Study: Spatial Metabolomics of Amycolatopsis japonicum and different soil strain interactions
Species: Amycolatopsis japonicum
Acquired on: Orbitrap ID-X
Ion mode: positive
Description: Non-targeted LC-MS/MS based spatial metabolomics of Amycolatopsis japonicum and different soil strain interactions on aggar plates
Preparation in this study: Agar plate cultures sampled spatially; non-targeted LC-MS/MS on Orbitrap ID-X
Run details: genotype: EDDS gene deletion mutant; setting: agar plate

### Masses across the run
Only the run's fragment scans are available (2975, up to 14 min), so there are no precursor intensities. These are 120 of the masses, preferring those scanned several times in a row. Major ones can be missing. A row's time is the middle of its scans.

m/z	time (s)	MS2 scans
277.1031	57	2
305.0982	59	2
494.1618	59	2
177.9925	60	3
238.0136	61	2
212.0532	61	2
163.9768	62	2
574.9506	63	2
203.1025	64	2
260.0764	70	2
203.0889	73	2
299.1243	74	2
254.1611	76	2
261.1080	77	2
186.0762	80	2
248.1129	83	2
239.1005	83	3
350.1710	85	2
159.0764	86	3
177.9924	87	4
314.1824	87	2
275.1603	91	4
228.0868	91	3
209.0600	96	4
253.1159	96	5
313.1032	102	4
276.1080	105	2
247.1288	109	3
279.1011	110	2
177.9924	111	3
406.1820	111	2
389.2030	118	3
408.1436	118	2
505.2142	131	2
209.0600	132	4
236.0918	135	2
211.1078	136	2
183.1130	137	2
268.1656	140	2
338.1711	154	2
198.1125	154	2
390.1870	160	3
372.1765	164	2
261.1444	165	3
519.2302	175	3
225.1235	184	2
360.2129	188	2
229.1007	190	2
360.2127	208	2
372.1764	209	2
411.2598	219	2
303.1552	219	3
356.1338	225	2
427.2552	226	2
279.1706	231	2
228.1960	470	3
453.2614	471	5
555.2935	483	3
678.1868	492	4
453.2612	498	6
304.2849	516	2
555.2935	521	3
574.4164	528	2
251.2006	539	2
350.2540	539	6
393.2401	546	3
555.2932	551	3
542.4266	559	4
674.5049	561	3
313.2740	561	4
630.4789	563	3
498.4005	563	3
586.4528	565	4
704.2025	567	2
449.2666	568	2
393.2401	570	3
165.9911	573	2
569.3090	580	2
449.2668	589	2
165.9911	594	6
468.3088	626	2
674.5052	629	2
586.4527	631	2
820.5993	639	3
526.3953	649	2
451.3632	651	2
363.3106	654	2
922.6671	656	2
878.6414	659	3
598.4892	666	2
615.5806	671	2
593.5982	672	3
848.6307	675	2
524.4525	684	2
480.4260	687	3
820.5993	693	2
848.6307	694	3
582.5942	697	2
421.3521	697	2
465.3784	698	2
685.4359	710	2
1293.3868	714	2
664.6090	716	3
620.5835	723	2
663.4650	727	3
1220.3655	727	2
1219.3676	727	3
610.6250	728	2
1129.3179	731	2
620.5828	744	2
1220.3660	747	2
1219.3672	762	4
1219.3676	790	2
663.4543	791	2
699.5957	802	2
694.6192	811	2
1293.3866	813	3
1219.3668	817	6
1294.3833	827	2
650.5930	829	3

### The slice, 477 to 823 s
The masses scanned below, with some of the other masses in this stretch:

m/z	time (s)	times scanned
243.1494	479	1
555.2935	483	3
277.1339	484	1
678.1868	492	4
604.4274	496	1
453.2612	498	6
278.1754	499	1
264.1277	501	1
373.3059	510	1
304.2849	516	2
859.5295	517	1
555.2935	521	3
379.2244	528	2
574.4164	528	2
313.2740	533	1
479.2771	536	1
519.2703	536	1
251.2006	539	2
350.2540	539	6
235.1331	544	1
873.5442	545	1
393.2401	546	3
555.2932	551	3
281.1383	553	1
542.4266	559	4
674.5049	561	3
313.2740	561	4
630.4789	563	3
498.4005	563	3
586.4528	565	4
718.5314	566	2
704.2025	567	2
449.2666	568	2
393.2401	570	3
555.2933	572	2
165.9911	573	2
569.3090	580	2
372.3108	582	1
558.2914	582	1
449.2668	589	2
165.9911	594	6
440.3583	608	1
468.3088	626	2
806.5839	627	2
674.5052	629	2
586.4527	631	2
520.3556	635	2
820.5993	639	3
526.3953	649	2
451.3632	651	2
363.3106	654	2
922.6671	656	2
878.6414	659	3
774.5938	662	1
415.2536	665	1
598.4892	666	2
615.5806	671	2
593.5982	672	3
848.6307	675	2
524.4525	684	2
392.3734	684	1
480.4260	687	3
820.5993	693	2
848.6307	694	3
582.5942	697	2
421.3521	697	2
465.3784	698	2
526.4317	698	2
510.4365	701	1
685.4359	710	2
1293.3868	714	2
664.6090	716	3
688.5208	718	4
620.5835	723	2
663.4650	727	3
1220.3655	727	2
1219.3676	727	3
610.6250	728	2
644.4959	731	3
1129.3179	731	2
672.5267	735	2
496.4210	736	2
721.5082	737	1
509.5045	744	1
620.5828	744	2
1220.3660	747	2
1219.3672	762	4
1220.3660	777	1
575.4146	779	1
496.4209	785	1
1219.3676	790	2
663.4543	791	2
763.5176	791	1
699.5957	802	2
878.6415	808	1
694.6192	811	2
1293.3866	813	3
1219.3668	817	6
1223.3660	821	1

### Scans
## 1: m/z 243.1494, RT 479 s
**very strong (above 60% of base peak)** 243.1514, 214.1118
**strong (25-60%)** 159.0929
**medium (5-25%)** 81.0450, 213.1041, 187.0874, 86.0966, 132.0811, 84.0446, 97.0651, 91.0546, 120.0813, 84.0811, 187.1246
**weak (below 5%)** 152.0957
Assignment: Neutral losses: C4H8 to 187.0874. Low-mass fragments fit 132.0811 C9H10N+, 97.0651 C6H9O+, 91.0546 C7H7+, 84.0811 C5H10N+, 84.0446 C4H6NO+, 81.0450 C4H5N2+.

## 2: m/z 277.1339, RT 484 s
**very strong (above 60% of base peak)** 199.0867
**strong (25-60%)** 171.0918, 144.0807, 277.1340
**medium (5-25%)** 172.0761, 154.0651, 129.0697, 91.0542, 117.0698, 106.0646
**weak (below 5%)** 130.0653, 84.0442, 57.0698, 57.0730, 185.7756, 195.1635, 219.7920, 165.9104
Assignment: Composition C18H17N2O+; not identified further. Confidence 1.00.
Peak formulas, by exact mass: 84.0442 C4H6NO+ (C14H11N lost) | 91.0542 C7H7+ (C11H10N2O lost) | 106.0646 C7H8N+ (C11H9NO lost) | 117.0698 C9H9+ (C9H8N2O lost) | 129.0697 C10H9+ (C8H8N2O lost) | 130.0653 C9H8N+ (C9H9NO lost) | 144.0807 C10H10N+ (C8H7NO lost) | 154.0651 C11H8N+ (C7H9NO lost) | 171.0918 C11H11N2+ (C7H6O lost) | 172.0761 C11H10NO+ (C7H7N lost) | 199.0867 C12H11N2O+ (C6H6 lost) | 277.1340 precursor

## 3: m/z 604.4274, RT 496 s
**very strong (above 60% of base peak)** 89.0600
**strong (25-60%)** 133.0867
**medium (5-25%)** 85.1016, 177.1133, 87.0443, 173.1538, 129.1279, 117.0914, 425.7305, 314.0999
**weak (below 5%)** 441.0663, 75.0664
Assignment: C28H62NO12+; most likely C28H58O12 as [M+NH4]+. No structure assigned. Confidence 0.98.
Possible structures for C28H58O12 [M+NH4]+ (probability): 0.49 CCCCCCOCCOCCOCCOCCOCCOCCOCCOCCOCCOCCOCCO | 0.04 CCC(C)CCOCCOCCOCCOCCOCCOCCOCCOCCOCCOCCOCCO (in silico) | 0.47 other
Peak formulas, by exact mass: 85.1016 C6H13+ | 87.0443 C4H7O2+ | 89.0600 C4H9O2+ | 117.0914 C6H13O2+ | 129.1279 C8H17O+ | 133.0867 C6H13O3+ | 173.1538 C10H21O2+

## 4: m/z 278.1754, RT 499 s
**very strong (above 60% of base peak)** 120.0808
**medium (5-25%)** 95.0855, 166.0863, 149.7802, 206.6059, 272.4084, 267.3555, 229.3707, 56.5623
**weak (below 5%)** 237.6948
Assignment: Likely Phe-C7:0, CCCCCCC(=O)NC(Cc1ccccc1)C(=O)O or a close isomer (C16H23NO3, [M+H]+). Confidence 0.72.
Possible structures for C16H23NO3 [M+H]+ (probability): 0.34 Phe-C7:0, CCCCCCC(=O)NC(Cc1ccccc1)C(=O)O | 0.66 other
Peak formulas, by exact mass: 95.0855 C7H11+ (C9H13NO3 lost) | 120.0808 C8H10N+ (C8H14O3 lost) | 166.0863 C9H12NO2+ (C7H12O lost)

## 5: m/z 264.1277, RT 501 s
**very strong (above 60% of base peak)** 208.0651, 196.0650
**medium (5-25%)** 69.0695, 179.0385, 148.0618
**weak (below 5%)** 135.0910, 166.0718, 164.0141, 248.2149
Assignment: C12H18N5S+; most likely C12H17N5S as [M+H]+. No structure assigned. Confidence 0.97.
Possible structures for C12H17N5S [M+H]+ (probability): 0.50 CSc1nc(NCC=C(C)C)c2ncn(C)c2n1 | 0.09 CSc1nc(NCC=C(C)C)c2c(ncn2C)n1 | 0.03 CSc1nc(NCC=C(C)C)c2n[nH]c(C)c2n1 | 0.38 other
Peak formulas, by exact mass: 69.0695 C5H9+ (C7H9N5S lost) | 135.0910 C8H11N2+ (C4H7N3S lost) | 148.0618 C6H6N5+ (C6H12S lost) | 179.0385 C7H7N4S+ (C5H11N lost) | 196.0650 C7H10N5S+ (C5H8 lost) | 208.0651 C8H10N5S+ (C4H8 lost)

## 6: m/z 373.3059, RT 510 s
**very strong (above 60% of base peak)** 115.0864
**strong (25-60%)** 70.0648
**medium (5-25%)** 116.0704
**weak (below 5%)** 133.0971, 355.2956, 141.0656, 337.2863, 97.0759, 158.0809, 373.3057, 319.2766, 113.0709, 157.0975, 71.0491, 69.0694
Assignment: C20H41N2O4+; most likely C20H40N2O4 as [M+H]+. No structure assigned. Confidence 1.00.
Peak formulas, by exact mass: 70.0648 C4H8N+ | 115.0864 C5H11N2O+ | 116.0704 C5H10NO2+ | 373.3057 precursor

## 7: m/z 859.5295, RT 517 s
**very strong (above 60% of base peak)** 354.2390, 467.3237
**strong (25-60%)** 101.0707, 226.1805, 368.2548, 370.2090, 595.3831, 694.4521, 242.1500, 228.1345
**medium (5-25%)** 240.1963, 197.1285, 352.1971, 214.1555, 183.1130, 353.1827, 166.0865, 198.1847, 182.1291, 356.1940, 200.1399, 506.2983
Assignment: C43H71N8O10+; most likely C43H70N8O10 as [M+H]+. No structure assigned. Confidence 0.96.
Peak formulas, by exact mass: 101.0707 C4H9N2O+ | 166.0865 C9H12NO2+ | 182.1291 C9H16N3O+ | 183.1130 C9H15N2O2+ | 197.1285 C10H17N2O2+ | 198.1847 C12H24NO+ | 200.1399 C9H18N3O2+ | 214.1555 C10H20N3O2+ | 226.1805 C13H24NO2+ | 228.1345 C10H18N3O3+ | 240.1963 C14H26NO2+ | 242.1500 C11H20N3O3+ | 370.2090 C16H28N5O5+

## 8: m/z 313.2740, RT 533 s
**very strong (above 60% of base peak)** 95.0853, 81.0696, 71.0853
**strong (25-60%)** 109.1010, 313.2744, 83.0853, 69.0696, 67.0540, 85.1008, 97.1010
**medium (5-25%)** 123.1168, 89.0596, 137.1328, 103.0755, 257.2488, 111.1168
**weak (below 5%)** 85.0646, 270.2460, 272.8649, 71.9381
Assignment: A weak lead: MG 16:0, C19H38O4, [M+H-H2O]+. Confidence 0.65.
Peak formulas, by exact mass: 67.0540 C5H7+ | 69.0696 C5H9+ | 71.0853 C5H11+ | 81.0696 C6H9+ | 83.0853 C6H11+ | 85.0646 C5H9O+ | 85.1008 C6H13+ | 95.0853 C7H11+ | 97.1010 C7H13+ | 103.0755 C5H11O2+ | 109.1010 C8H13+ | 111.1168 C8H15+ | 123.1168 C9H15+ (C10H22O3 lost) | 137.1328 C10H17+ (C9H20O3 lost) | 313.2744 precursor

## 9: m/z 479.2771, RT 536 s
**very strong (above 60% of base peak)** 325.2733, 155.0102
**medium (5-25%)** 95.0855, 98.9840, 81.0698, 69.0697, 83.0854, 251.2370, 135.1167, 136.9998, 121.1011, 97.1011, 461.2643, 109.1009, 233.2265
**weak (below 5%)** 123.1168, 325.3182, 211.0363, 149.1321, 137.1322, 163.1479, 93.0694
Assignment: Composition C23H44O8P+; not identified further. Confidence 0.91.
Peak formulas, by exact mass: 69.0697 C5H9+ | 81.0698 C6H9+ | 83.0854 C6H11+ | 95.0855 C7H11+ | 97.1011 C7H13+ | 98.9840 H4O4P+ | 109.1009 C8H13+ | 121.1011 C9H13+ | 123.1168 C9H15+ | 135.1167 C10H15+ | 136.9998 C3H6O4P+ | 155.0102 C3H8O5P+ | 233.2265 C17H29+ | 251.2370 C17H31O+ | 325.2733 C20H37O3+ (C3H7O5P lost) | 461.2643 C23H42O7P+ (H2O lost)

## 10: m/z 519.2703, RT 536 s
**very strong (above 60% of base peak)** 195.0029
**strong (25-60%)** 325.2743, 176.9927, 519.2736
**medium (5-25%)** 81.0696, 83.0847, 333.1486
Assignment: C23H45NaO9P+; most likely C23H45O9P as [M+Na]+. No structure assigned. Confidence 0.97. Class: Glycerophospholipids.
Peak formulas, by exact mass: 81.0696 C6H9+ | 83.0847 C6H11+ | 176.9927 C3H7NaO5P+ | 195.0029 C3H9NaO6P+ | 325.2743 C20H37O3+ (C3H8NaO6P lost) | 519.2736 precursor

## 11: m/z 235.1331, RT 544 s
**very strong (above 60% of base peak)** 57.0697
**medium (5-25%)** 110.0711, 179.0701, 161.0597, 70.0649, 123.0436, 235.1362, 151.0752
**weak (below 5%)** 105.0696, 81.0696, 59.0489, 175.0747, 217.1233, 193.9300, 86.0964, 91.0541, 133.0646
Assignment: Composition C14H19O3+; not identified further. Confidence 1.00.
Peak formulas, by exact mass: 57.0697 C4H9+ (C10H10O3 lost) | 105.0696 C8H9+ (C6H10O3 lost) | 123.0436 C7H7O2+ (C7H12O lost) | 151.0752 C9H11O2+ (C5H8O lost) | 161.0597 C10H9O2+ (C4H10O lost) | 179.0701 C10H11O3+ (C4H8 lost)

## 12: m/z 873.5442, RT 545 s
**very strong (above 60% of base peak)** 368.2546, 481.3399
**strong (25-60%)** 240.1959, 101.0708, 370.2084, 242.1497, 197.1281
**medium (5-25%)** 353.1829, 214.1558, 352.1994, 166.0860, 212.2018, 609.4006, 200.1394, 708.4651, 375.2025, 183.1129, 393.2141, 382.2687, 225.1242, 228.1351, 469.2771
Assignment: [M+H]+ of C44H72N8O10; a weak lead is CCCCCCCC(=O)NC(C(=O)NC(CCC(N)=O)C(=O)NC(C(=O)NC(CCC(N)=O)C(=O)NC(C(=O)NC(Cc1ccccc1)C(=O)O)C(C)C)C(C)CC)C(C)CC or something close to it. Confidence 0.52.
Possible structures for C44H72N8O10 [M+H]+ (probability): 0.12 CCCCCCCC(=O)NC(C(=O)NC(CCC(N)=O)C(=O)NC(C(=O)NC(CCC(N)=O)C(=O)NC(C(=O)NC(Cc1ccccc1)C(=O)O)C(C)C)C(C)CC)C(C)CC | 0.88 other
Peak formulas, by exact mass: 101.0708 C4H9N2O+ | 166.0860 C9H12NO2+ | 183.1129 C9H15N2O2+ | 197.1281 C10H17N2O2+ | 200.1394 C9H18N3O2+ | 240.1959 C14H26NO2+ | 242.1497 C11H20N3O3+ | 353.1829 C17H21N8O+ | 370.2084 C16H28N5O5+ | 382.2687 C20H36N3O4+ | 469.2771 C21H37N6O6+ | 481.3399 C26H41N8O+

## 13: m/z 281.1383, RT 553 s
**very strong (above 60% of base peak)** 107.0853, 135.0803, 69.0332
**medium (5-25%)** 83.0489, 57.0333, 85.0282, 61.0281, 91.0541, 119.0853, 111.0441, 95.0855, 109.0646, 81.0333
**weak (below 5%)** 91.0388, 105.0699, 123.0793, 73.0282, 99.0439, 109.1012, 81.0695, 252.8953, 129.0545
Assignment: Composition C15H21O5+; not identified further. Confidence 1.00.
Possible structures for C15H22O6 [M+H-H2O]+ (probability): 0.27 Cc1ccc(C2OC(CO)C(O)C(C(O)CO)O2)cc1C | 0.09 Cc1ccc(C2OCC(O)C(C(O)C(O)CO)O2)cc1C | 0.07 Cc1ccc(C2OCC(O)C(C(O)C(O)CO)O2)c(C)c1 | 0.57 other
Peak formulas, by exact mass: 57.0333 C3H5O+ | 61.0281 C2H5O2+ | 69.0332 C4H5O+ | 81.0333 C5H5O+ | 83.0489 C5H7O+ (C10H14O4 lost) | 85.0282 C4H5O2+ (C11H16O3 lost) | 91.0388 C3H7O3+ (C12H14O2 lost) | 91.0541 C7H7+ (C8H14O5 lost) | 95.0855 C7H11+ (C8H10O5 lost) | 105.0699 C8H9+ (C7H12O5 lost) | 107.0853 C8H11+ (C7H10O5 lost) | 109.0646 C7H9O+ (C8H12O4 lost) | 111.0441 C6H7O2+ (C9H14O3 lost) | 119.0853 C9H11+ (C6H10O5 lost) | 135.0803 C9H11O+ (C6H10O4 lost)

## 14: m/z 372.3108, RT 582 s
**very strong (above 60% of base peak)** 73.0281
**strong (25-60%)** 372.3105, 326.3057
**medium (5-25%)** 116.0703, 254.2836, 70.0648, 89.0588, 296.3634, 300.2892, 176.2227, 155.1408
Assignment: Composition C21H42NO4+; not identified further. Confidence 0.98.
Peak formulas, by exact mass: 70.0648 C4H8N+ | 73.0281 C3H5O2+ | 116.0703 C5H10NO2+ | 254.2836 C17H36N+ (C4H6O4 lost) | 300.2892 C18H38NO2+ (C3H4O2 lost) | 326.3057 C20H40NO2+ (CH2O2 lost) | 372.3105 precursor

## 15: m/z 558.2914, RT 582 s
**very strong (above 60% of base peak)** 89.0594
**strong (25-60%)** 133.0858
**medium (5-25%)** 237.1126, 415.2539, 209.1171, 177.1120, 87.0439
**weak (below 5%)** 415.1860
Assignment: Formula only (level 4): ion C27H44NO11+; adduct uncertain.
Peak formulas, by exact mass: 87.0439 C4H7O2+ | 89.0594 C4H9O2+ | 133.0858 C6H13O3+ | 177.1120 C8H17O4+ | 209.1171 C12H17O3+ | 237.1126 C13H17O4+ | 415.2539 C18H39O10+ (C9H5NO lost)

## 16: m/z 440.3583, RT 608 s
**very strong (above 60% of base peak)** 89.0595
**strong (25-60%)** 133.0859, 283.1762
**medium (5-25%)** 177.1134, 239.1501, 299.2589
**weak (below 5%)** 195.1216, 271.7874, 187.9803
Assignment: C22H50NO7+; most likely C22H46O7 as [M+NH4]+. No structure assigned. Confidence 0.98. Class: Organooxygen compounds.
Possible structures for C22H46O7 [M+NH4]+ (probability): 0.10 CCCCCCCCC(C)OCCOCCOCCOCCOCCOCCO (in silico) | 0.08 CCCCCC(CCCC)OCCOCCOCCOCCOCCOCCO | 0.06 CCCCCCC(CCC)OCCOCCOCCOCCOCCOCCO | 0.04 CCCCCCCCCCOCCOCCOCCOCCOCCOCCO | 0.04 CCCCCCCC(CC)OCCOCCOCCOCCOCCOCCO (in silico) | 0.68 other
Peak formulas, by exact mass: 89.0595 C4H9O2+ | 133.0859 C6H13O3+ | 195.1216 C8H19O5+

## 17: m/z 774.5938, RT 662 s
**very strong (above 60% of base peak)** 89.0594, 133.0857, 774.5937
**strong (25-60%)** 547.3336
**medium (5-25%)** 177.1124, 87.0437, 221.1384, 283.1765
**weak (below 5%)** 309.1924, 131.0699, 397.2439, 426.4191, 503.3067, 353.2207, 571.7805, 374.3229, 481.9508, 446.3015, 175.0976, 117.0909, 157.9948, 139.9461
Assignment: C39H84NO13+; most likely C39H80O13 as [M+NH4]+. No structure assigned. Confidence 0.93.
Possible structures for C39H80O13 [M+NH4]+ (probability): 0.49 CCCCCCCCCCCCCCCOCCOCCOCCOCCOCCOCCOCCOCCOCCOCCOCCOCCO | 0.51 other
Peak formulas, by exact mass: 87.0437 C4H7O2+ | 89.0594 C4H9O2+ | 133.0857 C6H13O3+ | 177.1124 C8H17O4+ | 221.1384 C10H21O5+ | 547.3336 C24H51O13+ | 774.5937 precursor

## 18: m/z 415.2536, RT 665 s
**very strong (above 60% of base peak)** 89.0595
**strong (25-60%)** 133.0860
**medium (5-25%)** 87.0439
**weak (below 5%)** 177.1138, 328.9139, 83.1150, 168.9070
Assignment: C18H38O10, seen as [M+H]+; assigned to Nonaethylene glycol, OCCOCCOCCOCCOCCOCCOCCOCCOCCO. Confidence 0.91.
Possible structures for C18H38O10 [M+H]+ (probability): 0.91 Nonaethylene glycol, OCCOCCOCCOCCOCCOCCOCCOCCOCCO | 0.09 other
Peak formulas, by exact mass: 87.0439 C4H7O2+ | 89.0595 C4H9O2+ from *CCOCCO | 133.0860 C6H13O3+ from *CCOCCOCCO

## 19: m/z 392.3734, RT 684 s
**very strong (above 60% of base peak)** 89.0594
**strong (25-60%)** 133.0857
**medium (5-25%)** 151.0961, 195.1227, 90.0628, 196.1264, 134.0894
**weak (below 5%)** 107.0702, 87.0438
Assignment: C22H50NO4+; most likely C22H46O4 as [M+NH4]+. No structure assigned. Confidence 0.95. Class: Organooxygen compounds.
Possible structures for C22H46O4 [M+NH4]+ (probability): 0.50 2-[2-(2-hexadecoxyethoxy)ethoxy]ethanol, CCCCCCCCCCCCCCCCOCCOCCOCCO | 0.50 other
Peak formulas, by exact mass: 107.0702 C4H11O3+ | 151.0961 C6H15O4+

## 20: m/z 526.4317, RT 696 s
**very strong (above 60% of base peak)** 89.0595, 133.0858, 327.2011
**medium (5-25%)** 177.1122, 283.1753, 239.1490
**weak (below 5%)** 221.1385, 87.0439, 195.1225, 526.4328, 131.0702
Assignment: C27H60NO8+; most likely C27H56O8 as [M+NH4]+. No structure assigned. Confidence 0.99. Class: Organooxygen compounds.
Possible structures for C27H56O8 [M+NH4]+ (probability): 0.19 CCCCCCCCCCCCCOCCOCCOCCOCCOCCOCCOCCO | 0.10 CCCCCCCCCCCC(C)OCCOCCOCCOCCOCCOCCOCCO (in silico) | 0.71 other
Peak formulas, by exact mass: 239.1490 C10H23O6+ | 283.1753 C12H27O7+ | 327.2011 C14H31O8+ (C13H29N lost) | 526.4328 precursor

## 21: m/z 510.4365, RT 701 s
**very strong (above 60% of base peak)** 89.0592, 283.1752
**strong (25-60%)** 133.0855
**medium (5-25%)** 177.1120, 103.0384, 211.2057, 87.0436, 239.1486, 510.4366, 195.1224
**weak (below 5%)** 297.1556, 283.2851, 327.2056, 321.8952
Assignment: C27H60NO7+; most likely C27H56O7 as [M+NH4]+. No structure assigned. Confidence 0.96.
Possible structures for C27H56O7 [M+NH4]+ (probability): 0.36 CCCCCCCCCCCCCCCOCCOCCOCCOCCOCCOCCO | 0.07 CCCCCCCCCCCCCC(C)OCCOCCOCCOCCOCCOCCO (in silico) | 0.57 other
Peak formulas, by exact mass: 87.0436 C4H7O2+ | 103.0384 C4H7O3+ | 195.1224 C8H19O5+ | 211.2057 C14H27O+ | 239.1486 C10H23O6+ | 283.1752 C12H27O7+ | 510.4366 precursor

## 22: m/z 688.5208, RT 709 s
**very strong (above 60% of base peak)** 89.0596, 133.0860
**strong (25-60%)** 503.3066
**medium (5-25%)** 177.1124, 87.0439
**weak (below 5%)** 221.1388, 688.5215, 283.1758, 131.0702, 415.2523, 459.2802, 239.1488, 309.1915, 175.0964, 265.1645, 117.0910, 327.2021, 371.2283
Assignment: Level 3: related to the [M+NH4]+ ion of Polidocanol, CCCCCCCCCCCCOCCOCCOCCOCCOCCOCCOCCOCCOCCO, with +C4H8O2 (+88.0524 Da). Likely C34H70O12, observed as [M+NH4]+. The link is tentative.
Peak formulas, by exact mass: 87.0439 C4H7O2+ | 89.0596 C4H9O2+ | 117.0910 C6H13O2+ | 131.0702 C6H11O3+ | 133.0860 C6H13O3+ | 175.0964 C8H15O4+ | 177.1124 C8H17O4+ | 221.1388 C10H21O5+ | 239.1488 C10H23O6+ | 265.1645 C12H25O6+ | 371.2283 C16H35O9+ | 415.2523 C18H39O10+ | 459.2802 C20H43O11+ | 503.3066 C22H47O12+ (C12H27N lost) | 688.5215 precursor

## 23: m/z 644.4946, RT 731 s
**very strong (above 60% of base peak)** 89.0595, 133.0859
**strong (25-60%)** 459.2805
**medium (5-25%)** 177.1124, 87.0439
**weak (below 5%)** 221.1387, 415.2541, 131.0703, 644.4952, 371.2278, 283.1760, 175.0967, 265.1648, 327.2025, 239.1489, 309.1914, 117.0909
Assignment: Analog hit: Polidocanol | CCCCCCCCCCCCOCCOCCOCCOCCOCCOCCOCCOCCOCCO | [M+NH4]+ | delta +44.0262 | +C2H4O. Ion C32H70NO11+, neutral C32H66O11. The link is tentative.
Peak formulas, by exact mass: 87.0439 C4H7O2+ | 89.0595 C4H9O2+ | 117.0909 C6H13O2+ | 131.0703 C6H11O3+ | 133.0859 C6H13O3+ | 175.0967 C8H15O4+ | 177.1124 C8H17O4+ | 221.1387 C10H21O5+ | 239.1489 C10H23O6+ | 265.1648 C12H25O6+ | 309.1914 C14H29O7+ | 371.2278 C16H35O9+ | 415.2541 C18H39O10+ | 459.2805 C20H43O11+ (C12H27N lost) | 644.4952 precursor

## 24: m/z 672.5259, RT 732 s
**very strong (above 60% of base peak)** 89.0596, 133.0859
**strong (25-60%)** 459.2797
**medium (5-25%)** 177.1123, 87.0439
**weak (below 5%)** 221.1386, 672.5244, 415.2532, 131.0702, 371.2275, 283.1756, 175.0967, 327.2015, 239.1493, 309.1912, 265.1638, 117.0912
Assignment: C34H74NO11+; most likely C34H70O11 as [M+NH4]+. No structure assigned. Confidence 0.93.
Possible structures for C34H70O11 [M+NH4]+ (probability): 0.28 CCCCCCCCCCCCCCOCCOCCOCCOCCOCCOCCOCCOCCOCCOCCO | 0.05 CCCCCCCCCCCCC(C)OCCOCCOCCOCCOCCOCCOCCOCCOCCOCCO (in silico) | 0.67 other
Peak formulas, by exact mass: 87.0439 C4H7O2+ | 89.0596 C4H9O2+ | 133.0859 C6H13O3+ | 177.1123 C8H17O4+ | 459.2797 C20H43O11+ | 672.5244 precursor

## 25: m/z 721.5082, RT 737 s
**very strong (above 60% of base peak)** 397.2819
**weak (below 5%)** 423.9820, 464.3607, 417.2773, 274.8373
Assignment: Best ion formula, uncertain: C36H74NaO12+. This ion alone may not settle the call.

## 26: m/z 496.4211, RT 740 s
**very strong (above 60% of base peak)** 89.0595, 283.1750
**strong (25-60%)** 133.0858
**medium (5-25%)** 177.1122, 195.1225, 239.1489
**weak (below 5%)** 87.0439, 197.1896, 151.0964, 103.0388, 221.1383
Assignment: C26H58NO7+; most likely C26H54O7 as [M+NH4]+. No structure assigned. Confidence 0.92. Class: Organooxygen compounds.
Peak formulas, by exact mass: 195.1225 C8H19O5+ | 239.1489 C10H23O6+ | 283.1750 C12H27O7+

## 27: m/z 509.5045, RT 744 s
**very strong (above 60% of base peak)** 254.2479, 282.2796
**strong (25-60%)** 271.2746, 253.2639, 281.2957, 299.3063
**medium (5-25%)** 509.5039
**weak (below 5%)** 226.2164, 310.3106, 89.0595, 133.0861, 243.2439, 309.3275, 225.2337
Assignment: C32H65N2O2+; most likely C32H64N2O2 as [M+H]+. No structure assigned. Confidence 0.93.
Possible structures for C32H64N2O2 [M+H]+ (probability): 0.50 N-[2-(tetradecanoylamino)ethyl]hexadecanamide, CCCCCCCCCCCCCCCC(=O)NCCNC(=O)CCCCCCCCCCCCC | 0.50 other
Peak formulas, by exact mass: 253.2639 C16H33N2+ | 254.2479 C16H32NO+ | 271.2746 C16H35N2O+ | 281.2957 C18H37N2+ | 282.2796 C18H36NO+ | 299.3063 C18H39N2O+ | 509.5039 precursor

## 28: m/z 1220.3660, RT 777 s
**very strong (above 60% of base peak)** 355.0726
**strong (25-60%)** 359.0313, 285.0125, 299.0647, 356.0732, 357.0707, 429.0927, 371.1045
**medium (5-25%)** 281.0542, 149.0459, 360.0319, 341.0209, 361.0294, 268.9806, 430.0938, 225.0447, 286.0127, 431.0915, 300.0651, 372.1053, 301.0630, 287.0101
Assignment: Low-mass fragments fit 149.0459 C6H5N4O+.

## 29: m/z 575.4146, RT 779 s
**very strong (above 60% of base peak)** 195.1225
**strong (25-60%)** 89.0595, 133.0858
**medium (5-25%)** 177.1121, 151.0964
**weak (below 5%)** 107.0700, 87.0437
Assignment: C29H60NaO9+; most likely C29H60O9 as [M+Na]+. No structure assigned. This ion alone may not settle the call. Confidence 0.89.
Peak formulas, by exact mass: 89.0595 C4H9O2+ | 133.0858 C6H13O3+ | 151.0964 C6H15O4+ | 177.1121 C8H17O4+ | 195.1225 C8H19O5+

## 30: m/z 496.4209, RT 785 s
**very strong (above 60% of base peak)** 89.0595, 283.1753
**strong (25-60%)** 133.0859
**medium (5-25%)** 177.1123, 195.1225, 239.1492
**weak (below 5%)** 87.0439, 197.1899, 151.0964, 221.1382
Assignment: C26H58NO7+; most likely C26H54O7 as [M+NH4]+. No structure assigned. Confidence 0.92.
Peak formulas, by exact mass: 195.1225 C8H19O5+ | 239.1492 C10H23O6+ | 283.1753 C12H27O7+

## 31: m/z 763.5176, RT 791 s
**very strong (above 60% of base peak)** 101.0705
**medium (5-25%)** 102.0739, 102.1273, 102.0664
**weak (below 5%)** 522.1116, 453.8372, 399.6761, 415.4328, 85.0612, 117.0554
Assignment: Low-mass fragments fit 102.1273 C6H16N+, 102.0664 C3H8N3O+, 101.0705 C4H9N2O+.

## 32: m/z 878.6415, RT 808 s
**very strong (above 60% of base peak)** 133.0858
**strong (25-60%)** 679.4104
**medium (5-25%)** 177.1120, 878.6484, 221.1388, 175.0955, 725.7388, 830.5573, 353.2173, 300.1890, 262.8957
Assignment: Best ion formula, uncertain: C43H92NO16+. Confidence 0.61.
Possible structures for C43H88O16 [M+NH4]+ (probability): 0.32 CCCCCCCCCCCCCOCCOCCOCCOCCOCCOCCOCCOCCOCCOCCOCCOCCOCCOCCOCCO | 0.68 other
Peak formulas, by exact mass: 133.0858 C6H13O3+ | 175.0955 C8H15O4+ | 177.1120 C8H17O4+ | 221.1388 C10H21O5+ | 353.2173 C16H33O8+ | 679.4104 C30H63O16+ (C13H29N lost) | 878.6484 precursor

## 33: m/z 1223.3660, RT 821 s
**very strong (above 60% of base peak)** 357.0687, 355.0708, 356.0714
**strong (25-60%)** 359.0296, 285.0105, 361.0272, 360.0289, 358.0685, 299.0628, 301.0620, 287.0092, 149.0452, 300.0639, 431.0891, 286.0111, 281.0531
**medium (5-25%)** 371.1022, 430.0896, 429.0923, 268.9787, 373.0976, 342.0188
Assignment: Low-mass fragments fit 149.0452 C6H5N4O+.

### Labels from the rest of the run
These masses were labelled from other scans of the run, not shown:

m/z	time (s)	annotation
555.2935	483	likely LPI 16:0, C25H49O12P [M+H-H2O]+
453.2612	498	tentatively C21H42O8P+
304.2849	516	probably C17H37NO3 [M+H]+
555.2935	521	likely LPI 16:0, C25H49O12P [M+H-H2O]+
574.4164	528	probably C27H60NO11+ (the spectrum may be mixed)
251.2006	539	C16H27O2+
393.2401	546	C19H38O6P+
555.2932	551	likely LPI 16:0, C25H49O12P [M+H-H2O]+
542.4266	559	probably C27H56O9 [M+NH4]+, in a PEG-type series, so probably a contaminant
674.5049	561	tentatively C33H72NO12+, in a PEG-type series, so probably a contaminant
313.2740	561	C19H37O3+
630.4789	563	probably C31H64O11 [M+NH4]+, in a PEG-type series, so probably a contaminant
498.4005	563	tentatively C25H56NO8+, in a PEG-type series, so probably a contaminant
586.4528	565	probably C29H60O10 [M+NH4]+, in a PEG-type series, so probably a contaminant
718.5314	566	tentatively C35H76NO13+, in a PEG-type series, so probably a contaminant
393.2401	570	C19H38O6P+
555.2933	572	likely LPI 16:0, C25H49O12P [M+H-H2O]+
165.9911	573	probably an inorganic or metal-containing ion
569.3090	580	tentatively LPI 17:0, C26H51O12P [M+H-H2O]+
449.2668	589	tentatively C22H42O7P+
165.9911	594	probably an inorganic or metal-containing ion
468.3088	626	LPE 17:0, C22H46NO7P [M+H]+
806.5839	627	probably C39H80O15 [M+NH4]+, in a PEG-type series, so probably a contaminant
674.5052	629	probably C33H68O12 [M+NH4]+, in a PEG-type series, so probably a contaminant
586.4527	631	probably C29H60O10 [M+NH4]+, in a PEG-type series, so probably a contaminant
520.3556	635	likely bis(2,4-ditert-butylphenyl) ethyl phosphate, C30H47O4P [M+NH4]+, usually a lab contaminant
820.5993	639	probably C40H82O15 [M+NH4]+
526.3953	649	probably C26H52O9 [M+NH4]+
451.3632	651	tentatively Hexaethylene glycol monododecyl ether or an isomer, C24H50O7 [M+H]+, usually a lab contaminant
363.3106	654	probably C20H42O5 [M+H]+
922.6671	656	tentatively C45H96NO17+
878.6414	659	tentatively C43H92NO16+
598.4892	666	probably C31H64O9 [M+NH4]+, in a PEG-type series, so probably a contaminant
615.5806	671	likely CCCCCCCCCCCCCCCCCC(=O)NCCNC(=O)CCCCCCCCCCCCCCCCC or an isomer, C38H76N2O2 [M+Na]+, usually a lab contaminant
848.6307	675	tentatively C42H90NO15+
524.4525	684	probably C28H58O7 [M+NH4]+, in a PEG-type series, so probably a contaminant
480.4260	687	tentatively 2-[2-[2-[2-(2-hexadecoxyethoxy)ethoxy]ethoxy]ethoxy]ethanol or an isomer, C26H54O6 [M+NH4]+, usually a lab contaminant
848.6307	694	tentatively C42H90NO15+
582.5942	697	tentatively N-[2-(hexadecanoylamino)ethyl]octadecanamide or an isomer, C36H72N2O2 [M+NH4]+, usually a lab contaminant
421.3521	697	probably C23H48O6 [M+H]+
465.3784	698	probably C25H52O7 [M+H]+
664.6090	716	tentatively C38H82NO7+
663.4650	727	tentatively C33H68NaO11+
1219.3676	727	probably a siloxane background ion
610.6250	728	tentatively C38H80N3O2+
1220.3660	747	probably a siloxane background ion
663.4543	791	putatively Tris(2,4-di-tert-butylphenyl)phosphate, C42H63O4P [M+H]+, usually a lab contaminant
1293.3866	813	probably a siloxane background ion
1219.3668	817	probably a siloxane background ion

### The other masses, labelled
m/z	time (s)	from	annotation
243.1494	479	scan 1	no label
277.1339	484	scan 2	C18H17N2O+
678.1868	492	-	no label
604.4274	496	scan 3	probably C28H58O12 [M+NH4]+
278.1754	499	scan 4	likely Phe-C7:0 or an isomer, C16H23NO3 [M+H]+
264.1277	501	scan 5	probably C12H17N5S [M+H]+
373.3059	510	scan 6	probably C20H40N2O4 [M+H]+
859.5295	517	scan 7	probably C43H70N8O10 [M+H]+
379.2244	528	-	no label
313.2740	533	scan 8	tentatively MG 16:0, C19H38O4 [M+H-H2O]+
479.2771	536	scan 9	C23H44O8P+
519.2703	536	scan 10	probably C23H45O9P [M+Na]+
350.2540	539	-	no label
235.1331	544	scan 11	C14H19O3+
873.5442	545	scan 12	tentatively CCCCCCCC(=O)NC(C(=O)NC(CCC(N)=O)C(=O)NC(C(=O)NC(CCC(N)=O)C(=O)NC(C(=O)NC(Cc1ccccc1)C(=O)O)C(C)C)C(C)CC)C(C)CC or an isomer, C44H72N8O10 [M+H]+
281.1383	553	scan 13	C15H21O5+
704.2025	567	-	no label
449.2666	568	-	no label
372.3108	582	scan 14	C21H42NO4+
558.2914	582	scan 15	C27H44NO11+
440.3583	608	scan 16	probably C22H46O7 [M+NH4]+
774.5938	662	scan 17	probably C39H80O13 [M+NH4]+, in a PEG-type series, so probably a contaminant
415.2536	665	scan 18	Nonaethylene glycol, C18H38O10 [M+H]+, usually a lab contaminant
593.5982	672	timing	probably [M+H]+ of the molecule that gives 615.5806 (C38H76N2O2), usually a lab contaminant
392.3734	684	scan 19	probably C22H46O4 [M+NH4]+, in a PEG-type series, so probably a contaminant
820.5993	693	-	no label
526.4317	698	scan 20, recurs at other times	probably C27H56O8 [M+NH4]+ (perhaps background, or a peak's tail)
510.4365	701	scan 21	probably C27H56O7 [M+NH4]+, in a PEG-type series, so probably a contaminant
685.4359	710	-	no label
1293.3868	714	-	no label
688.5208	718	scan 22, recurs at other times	probably C34H70O12 [M+NH4]+ (perhaps background, or a peak's tail)
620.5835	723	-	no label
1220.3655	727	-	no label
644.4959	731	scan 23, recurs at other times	probably C32H66O11 [M+NH4]+ (perhaps background, or a peak's tail)
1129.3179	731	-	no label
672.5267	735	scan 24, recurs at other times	probably C34H70O11 [M+NH4]+ (perhaps background, or a peak's tail)
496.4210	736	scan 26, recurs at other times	probably C26H54O7 [M+NH4]+ (perhaps background, or a peak's tail)
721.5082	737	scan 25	tentatively C36H74NaO12+
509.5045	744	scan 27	probably C32H64N2O2 [M+H]+
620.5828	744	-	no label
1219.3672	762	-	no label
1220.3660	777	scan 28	no label
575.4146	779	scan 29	probably C29H60O9 [M+Na]+
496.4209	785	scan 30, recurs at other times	probably C26H54O7 [M+NH4]+ (perhaps background, or a peak's tail)
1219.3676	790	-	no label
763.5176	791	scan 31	no label
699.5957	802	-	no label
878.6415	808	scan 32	tentatively C43H92NO16+
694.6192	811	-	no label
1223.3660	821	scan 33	no label

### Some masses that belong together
- At 671 s, 2 masses probably come from one molecule, likely CCCCCCCCCCCCCCCCCC(=O)NCCNC(=O)CCCCCCCCCCCCCCCCC or an isomer (C38H76N2O2), usually a lab contaminant: 615.5806 [M+Na]+ and 593.5982 [M+H]+.